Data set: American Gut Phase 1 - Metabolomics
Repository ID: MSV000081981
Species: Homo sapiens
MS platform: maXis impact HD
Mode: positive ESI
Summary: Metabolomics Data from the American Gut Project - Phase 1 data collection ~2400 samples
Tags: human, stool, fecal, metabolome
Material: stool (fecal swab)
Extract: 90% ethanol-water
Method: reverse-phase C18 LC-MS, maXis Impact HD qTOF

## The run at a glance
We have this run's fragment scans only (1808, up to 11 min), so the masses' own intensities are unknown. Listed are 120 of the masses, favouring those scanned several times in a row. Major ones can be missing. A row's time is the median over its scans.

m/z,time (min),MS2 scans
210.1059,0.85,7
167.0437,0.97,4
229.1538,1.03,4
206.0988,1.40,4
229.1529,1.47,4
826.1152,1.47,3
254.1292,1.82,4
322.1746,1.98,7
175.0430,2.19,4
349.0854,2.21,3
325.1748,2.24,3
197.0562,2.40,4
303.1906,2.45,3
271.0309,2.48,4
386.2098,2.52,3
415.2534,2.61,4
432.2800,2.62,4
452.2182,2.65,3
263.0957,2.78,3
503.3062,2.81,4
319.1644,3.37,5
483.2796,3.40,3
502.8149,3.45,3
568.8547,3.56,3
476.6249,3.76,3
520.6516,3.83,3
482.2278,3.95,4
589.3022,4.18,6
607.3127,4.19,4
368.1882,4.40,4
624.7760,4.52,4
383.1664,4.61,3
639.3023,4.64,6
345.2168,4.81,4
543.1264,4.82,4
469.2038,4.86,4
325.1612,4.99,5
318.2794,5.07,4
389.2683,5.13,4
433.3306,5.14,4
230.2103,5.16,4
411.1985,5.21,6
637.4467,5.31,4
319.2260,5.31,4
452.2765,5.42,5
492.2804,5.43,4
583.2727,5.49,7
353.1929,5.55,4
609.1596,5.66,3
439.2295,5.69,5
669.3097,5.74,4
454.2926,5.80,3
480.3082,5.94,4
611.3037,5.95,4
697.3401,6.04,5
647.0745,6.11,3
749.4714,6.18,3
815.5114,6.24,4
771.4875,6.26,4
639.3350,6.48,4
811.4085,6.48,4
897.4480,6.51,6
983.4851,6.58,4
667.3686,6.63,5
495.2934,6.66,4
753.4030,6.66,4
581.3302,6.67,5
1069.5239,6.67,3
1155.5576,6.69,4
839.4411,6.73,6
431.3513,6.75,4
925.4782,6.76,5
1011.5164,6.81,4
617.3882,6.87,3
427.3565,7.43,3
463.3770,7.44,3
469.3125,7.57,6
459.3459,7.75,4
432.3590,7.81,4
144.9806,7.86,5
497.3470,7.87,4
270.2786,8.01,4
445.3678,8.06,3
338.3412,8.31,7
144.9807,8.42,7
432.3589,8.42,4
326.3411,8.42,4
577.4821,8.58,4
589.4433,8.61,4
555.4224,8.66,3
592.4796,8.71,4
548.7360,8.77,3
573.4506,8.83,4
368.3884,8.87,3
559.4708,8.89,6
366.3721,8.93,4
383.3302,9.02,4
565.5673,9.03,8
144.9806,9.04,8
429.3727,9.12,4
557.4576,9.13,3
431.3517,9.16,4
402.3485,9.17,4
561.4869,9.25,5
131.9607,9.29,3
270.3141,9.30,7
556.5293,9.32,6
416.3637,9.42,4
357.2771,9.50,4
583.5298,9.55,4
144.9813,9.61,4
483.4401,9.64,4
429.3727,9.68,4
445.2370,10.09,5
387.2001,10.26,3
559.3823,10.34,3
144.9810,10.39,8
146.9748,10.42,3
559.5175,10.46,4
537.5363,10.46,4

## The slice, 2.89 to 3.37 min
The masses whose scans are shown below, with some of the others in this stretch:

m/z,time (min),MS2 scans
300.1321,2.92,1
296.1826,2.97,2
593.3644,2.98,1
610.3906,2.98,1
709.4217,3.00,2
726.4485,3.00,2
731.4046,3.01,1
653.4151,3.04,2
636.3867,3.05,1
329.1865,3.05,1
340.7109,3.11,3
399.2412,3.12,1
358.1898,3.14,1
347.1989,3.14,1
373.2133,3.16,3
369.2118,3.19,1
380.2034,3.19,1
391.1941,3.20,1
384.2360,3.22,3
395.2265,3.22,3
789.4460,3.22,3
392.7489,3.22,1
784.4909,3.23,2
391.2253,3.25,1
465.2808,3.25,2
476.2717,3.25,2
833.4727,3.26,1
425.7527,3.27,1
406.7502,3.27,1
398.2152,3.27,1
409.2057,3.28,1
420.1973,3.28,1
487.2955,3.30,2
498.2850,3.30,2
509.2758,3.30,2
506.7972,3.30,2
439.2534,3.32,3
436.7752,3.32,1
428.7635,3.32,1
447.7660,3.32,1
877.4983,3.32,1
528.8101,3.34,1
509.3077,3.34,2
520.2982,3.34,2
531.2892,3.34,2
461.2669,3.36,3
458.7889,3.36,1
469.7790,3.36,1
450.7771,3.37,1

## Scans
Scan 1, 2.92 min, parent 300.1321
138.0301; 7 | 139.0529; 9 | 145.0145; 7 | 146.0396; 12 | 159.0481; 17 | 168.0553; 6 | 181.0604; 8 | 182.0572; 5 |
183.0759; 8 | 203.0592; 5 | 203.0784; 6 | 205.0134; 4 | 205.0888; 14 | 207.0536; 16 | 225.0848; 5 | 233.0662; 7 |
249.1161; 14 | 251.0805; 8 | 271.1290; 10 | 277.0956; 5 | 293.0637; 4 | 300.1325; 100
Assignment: Best ion formula, uncertain: C11H19ClN7O+. This scan alone may not settle the call.

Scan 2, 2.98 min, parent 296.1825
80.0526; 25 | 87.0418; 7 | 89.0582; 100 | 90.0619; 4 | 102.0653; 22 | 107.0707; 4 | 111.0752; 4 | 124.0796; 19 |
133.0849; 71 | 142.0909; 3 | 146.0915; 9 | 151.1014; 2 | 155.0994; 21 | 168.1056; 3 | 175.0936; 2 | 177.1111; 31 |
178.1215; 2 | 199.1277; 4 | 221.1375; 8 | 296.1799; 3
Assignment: Small ions: 146.0915 C5H12N3O2+, 102.0653 C3H8N3O+.

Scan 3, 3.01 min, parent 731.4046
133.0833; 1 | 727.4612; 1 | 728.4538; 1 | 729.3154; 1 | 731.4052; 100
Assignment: Best ion formula, uncertain: C31H64NaO17+. Another ion of the same compound would help confirm this.

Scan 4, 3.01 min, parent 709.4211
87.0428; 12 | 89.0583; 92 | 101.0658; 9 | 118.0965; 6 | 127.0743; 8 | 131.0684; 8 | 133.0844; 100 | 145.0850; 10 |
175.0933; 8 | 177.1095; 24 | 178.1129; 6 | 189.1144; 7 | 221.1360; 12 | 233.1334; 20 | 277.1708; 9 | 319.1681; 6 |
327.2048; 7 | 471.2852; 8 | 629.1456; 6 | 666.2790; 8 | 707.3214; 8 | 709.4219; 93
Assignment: Best ion formula, uncertain: C31H65O17+. Another ion of the same compound would help confirm this.

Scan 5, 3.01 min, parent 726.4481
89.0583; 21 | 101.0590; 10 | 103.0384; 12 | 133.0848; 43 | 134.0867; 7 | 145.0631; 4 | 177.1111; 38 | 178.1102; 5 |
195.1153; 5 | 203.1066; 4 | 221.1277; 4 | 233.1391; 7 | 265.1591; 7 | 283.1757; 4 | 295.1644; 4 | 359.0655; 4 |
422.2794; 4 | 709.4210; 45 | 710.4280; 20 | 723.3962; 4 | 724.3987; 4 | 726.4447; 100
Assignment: Ion C31H68NO17+, likely [M+NH4]+ of C31H64O17; structure open.
Peak assignments: m/z 726.4447 C31H68NO17+ precursor; m/z 709.4210 C31H65O17+ (loss of NH3); m/z 283.1757 C12H27O7+; m/z 265.1591 C19H21O+; m/z 233.1391 C11H21O5+; m/z 203.1066 C13H15O2+; m/z 195.1153 C15H15+; m/z 103.0384 C4H7O3+; m/z 101.0590 C5H9O2+
Chance of each structure for C31H64O17 [M+NH4]+: OCCOCCOCCOCCOCCOCCOCCOCC(O)COCCOCCOCCOCCOCCOCCOCCO (in silico) 10%; none of these 90%

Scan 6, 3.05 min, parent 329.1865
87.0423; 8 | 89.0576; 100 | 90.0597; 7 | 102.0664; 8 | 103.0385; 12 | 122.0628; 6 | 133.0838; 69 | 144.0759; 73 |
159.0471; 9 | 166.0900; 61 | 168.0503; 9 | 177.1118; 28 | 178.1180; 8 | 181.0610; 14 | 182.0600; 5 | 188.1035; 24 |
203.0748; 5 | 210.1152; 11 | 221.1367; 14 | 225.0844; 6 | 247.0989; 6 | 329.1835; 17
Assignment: Small ions: 103.0385 C4H7O3+.

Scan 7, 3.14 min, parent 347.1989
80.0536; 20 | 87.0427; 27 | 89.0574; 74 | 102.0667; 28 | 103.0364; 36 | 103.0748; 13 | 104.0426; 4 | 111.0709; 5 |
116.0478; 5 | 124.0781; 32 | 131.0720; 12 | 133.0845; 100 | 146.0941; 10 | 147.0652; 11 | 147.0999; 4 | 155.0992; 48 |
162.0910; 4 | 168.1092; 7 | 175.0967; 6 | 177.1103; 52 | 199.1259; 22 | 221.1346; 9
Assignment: Probably not a sample metabolite as such: magnesium adduct ion, MgC18H31N2OS+.

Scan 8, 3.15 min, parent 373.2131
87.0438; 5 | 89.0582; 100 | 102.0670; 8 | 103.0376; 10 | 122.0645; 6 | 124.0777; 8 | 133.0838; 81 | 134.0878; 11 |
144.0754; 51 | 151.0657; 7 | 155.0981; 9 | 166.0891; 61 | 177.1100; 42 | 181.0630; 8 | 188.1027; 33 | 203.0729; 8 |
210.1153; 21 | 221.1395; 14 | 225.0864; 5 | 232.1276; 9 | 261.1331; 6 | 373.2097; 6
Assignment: Probably not a sample metabolite as such: magnesium adduct ion, MgC11H33N4O8+.

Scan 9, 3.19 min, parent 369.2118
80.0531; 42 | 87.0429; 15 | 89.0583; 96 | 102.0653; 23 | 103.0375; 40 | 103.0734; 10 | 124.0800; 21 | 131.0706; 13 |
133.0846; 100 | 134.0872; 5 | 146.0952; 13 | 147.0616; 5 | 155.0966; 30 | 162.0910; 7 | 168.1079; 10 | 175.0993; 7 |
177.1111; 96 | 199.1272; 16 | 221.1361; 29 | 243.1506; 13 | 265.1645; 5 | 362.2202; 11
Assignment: Probably not a sample metabolite as such: magnesium adduct ion, MgC15H36NO5Cl+.

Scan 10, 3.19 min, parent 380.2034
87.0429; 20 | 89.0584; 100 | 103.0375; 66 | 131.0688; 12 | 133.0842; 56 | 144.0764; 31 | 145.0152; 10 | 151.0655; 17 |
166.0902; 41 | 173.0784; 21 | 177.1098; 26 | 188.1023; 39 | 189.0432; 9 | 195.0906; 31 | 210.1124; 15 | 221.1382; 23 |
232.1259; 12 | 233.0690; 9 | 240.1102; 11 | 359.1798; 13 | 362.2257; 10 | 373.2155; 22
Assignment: Probably not a sample metabolite as such: magnesium adduct ion, MgC17H30N3O5+.

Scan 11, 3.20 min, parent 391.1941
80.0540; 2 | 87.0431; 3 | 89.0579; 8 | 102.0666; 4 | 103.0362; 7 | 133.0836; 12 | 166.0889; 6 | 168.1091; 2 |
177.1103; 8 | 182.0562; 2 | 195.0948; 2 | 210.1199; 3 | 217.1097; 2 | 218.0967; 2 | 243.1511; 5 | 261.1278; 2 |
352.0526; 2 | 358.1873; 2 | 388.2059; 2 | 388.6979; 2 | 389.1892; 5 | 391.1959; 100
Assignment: Best ion formula, uncertain: C16H32NaO9+. Another ion of the same compound would help confirm this.

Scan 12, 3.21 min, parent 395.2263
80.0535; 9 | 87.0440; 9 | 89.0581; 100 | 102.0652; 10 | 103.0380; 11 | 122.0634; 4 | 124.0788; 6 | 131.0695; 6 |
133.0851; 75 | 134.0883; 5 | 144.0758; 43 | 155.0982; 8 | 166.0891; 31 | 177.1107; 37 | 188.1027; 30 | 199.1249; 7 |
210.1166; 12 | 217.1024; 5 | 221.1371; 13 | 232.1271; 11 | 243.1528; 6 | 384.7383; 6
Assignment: Small ions: 144.0758 C5H10N3O2+, 103.0380 C4H7O3+, 102.0652 C3H8N3O+, 87.0440 C4H7O2+.

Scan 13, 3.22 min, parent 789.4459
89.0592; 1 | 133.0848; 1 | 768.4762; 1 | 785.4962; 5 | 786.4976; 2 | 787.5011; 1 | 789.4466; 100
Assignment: Composition C34H70NaO18+; not identified further. Another ion of the same compound would help confirm this.

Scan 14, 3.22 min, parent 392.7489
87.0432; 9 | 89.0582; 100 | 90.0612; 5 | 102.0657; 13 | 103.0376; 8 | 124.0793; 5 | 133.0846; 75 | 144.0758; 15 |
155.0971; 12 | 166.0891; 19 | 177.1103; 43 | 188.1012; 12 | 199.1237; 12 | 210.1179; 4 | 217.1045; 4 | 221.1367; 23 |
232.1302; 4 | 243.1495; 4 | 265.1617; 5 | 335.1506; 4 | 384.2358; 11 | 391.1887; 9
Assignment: Small ions: 144.0758 C5H10N3O2+, 102.0657 C3H8N3O+, 87.0432 C4H7O2+.

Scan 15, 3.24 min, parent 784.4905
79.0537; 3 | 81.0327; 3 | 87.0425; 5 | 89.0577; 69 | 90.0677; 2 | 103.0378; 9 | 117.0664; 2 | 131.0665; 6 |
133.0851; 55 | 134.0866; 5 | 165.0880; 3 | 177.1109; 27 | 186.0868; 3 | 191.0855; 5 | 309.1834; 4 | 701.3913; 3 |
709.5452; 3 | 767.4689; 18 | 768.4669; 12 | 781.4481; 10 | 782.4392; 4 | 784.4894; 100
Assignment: Best ion formula, uncertain: C34H74NO18+. This scan alone may not settle the call.

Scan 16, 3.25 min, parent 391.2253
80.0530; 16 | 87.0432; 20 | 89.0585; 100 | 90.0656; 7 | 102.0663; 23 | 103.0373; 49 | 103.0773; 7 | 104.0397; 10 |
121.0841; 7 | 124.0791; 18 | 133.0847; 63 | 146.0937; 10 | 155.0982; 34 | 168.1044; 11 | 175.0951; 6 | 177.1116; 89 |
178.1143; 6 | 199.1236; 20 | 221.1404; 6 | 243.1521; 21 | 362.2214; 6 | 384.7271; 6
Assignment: Probably not a sample metabolite as such: magnesium adduct ion, MgC14H36N2O7Na+.

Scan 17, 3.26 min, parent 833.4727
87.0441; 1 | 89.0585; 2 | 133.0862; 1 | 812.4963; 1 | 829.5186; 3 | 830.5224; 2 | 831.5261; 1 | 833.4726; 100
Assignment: Best ion formula, uncertain: C36H74NaO19+. Another ion of the same compound would help confirm this.

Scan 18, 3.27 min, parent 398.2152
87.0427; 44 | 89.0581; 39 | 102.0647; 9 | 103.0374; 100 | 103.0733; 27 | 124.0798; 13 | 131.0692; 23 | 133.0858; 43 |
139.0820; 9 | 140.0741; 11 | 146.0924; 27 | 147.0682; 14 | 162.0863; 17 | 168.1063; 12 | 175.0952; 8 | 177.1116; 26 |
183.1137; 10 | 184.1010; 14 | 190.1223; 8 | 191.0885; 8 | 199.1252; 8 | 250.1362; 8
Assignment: Probably not a sample metabolite as such: magnesium adduct ion, MgC16H37NO6Cl+.

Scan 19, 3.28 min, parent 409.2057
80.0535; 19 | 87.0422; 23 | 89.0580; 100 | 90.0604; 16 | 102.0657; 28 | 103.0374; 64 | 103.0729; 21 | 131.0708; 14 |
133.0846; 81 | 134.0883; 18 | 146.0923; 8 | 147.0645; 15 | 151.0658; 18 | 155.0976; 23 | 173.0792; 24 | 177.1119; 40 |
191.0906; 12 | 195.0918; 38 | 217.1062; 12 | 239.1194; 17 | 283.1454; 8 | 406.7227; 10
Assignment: Small ions: 131.0708 C6H11O3+, 102.0657 C3H8N3O+.

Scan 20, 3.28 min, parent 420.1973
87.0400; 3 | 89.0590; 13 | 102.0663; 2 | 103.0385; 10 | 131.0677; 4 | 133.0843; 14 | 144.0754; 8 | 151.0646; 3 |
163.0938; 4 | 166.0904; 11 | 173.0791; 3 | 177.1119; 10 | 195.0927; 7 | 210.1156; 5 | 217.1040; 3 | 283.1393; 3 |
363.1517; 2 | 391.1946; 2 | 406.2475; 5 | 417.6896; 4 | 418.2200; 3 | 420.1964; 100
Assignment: Best ion formula, uncertain: C20H31NNaO7+. Another ion of the same compound would help confirm this.

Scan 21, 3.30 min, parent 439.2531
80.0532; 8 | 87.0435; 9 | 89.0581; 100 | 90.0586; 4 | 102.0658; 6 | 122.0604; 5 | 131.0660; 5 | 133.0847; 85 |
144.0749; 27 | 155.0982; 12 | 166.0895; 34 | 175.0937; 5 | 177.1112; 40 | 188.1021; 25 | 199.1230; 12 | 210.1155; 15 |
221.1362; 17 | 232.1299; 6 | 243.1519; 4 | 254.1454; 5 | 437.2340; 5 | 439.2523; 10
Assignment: Best ion formula, uncertain: C20H39O10+. Another ion of the same compound would help confirm this. Some main peaks are unassigned, so the spectrum may be mixed.

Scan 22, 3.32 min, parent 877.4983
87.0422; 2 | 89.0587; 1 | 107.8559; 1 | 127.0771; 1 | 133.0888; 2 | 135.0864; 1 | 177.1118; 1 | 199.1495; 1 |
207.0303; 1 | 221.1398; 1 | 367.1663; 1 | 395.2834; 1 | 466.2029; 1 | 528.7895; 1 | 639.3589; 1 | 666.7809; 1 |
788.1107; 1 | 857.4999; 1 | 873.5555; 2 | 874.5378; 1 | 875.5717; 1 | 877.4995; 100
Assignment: Best ion formula, uncertain: C38H78NaO20+. Another ion of the same compound would help confirm this.

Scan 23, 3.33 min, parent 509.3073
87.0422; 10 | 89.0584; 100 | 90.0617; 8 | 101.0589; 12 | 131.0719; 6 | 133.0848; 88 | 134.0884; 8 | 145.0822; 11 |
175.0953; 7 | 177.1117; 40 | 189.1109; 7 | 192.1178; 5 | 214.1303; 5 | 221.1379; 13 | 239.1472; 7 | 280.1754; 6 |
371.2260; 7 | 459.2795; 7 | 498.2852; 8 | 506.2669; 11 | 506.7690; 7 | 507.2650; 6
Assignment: Best ion formula, uncertain: C26H46NaO8+. This scan alone may not settle the call.
Peak assignments: m/z 239.1472 C10H23O6+; m/z 221.1379 C10H21O5+; m/z 189.1109 C9H17O4+; m/z 175.0953 C8H15O4+; m/z 101.0589 C5H9O2+

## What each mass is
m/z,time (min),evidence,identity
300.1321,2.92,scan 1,tentatively C11H19ClN7O+
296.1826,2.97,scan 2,unlabelled
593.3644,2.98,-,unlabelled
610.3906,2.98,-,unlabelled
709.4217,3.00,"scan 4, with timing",probably [M+H]+ of the molecule that gives 726.4485 (C31H64O17)
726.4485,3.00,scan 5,probably C31H64O17 [M+NH4]+
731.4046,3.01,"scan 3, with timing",probably [M+Na]+ of the molecule that gives 726.4485 (C31H64O17)
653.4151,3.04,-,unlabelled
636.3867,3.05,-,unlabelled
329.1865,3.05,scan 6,unlabelled
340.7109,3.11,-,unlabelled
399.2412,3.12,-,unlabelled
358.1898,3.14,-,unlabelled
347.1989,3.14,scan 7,probably a magnesium adduct ion
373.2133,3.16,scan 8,probably a magnesium adduct ion
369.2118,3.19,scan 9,probably a magnesium adduct ion
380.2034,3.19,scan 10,probably a magnesium adduct ion
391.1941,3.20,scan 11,tentatively C16H32NaO9+
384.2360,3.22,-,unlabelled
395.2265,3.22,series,"probably a PEG-type polymer or detergent, in a series with steps of C2H4O"
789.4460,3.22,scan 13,probably C34H70NaO18+
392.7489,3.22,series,"probably a PEG-type polymer or detergent, in a series with steps of C2H4O"
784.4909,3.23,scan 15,tentatively C34H74NO18+
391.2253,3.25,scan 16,probably a magnesium adduct ion
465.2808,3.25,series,"probably a PEG-type polymer or detergent, in a series with steps of C2H4O"
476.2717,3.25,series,"probably a PEG-type polymer or detergent, in a series with steps of C2H4O"
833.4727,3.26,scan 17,tentatively C36H74NaO19+
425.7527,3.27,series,"probably a PEG-type polymer or detergent, in a series with steps of C2H4O"
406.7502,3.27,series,"probably a PEG-type polymer or detergent, in a series with steps of C2H4O"
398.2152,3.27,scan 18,probably a magnesium adduct ion
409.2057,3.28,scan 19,unlabelled
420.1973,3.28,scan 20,tentatively C20H31NNaO7+
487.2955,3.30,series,"probably a PEG-type polymer or detergent, in a series with steps of C2H4O"
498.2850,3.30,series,"probably a PEG-type polymer or detergent, in a series with steps of C2H4O"
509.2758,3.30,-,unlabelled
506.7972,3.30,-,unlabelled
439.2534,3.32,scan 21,"tentatively C20H39O10+ (the spectrum may be mixed), in a PEG-type series, so probably a contaminant"
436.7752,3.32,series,"probably a PEG-type polymer or detergent, in a series with steps of C2H4O"
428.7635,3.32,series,"probably a PEG-type polymer or detergent, in a series with steps of C2H4O"
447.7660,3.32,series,"probably a PEG-type polymer or detergent, in a series with steps of C2H4O"
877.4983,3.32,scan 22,tentatively C38H78NaO20+
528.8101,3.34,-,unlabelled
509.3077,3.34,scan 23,"tentatively C26H46NaO8+, in a PEG-type series, so probably a contaminant"
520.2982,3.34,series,"probably a PEG-type polymer or detergent, in a series with steps of C2H4O"
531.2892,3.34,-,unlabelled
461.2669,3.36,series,"probably a PEG-type polymer or detergent, in a series with steps of C2H4O"
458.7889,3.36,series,"probably a PEG-type polymer or detergent, in a series with steps of C2H4O"
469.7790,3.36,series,"probably a PEG-type polymer or detergent, in a series with steps of C2H4O"
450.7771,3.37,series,"probably a PEG-type polymer or detergent, in a series with steps of C2H4O"

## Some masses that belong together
- At 3.00 min, 3 masses probably come from one molecule, C31H64O17: 726.4485 [M+NH4]+, 709.4217 [M+H]+ and 731.4046 [M+Na]+.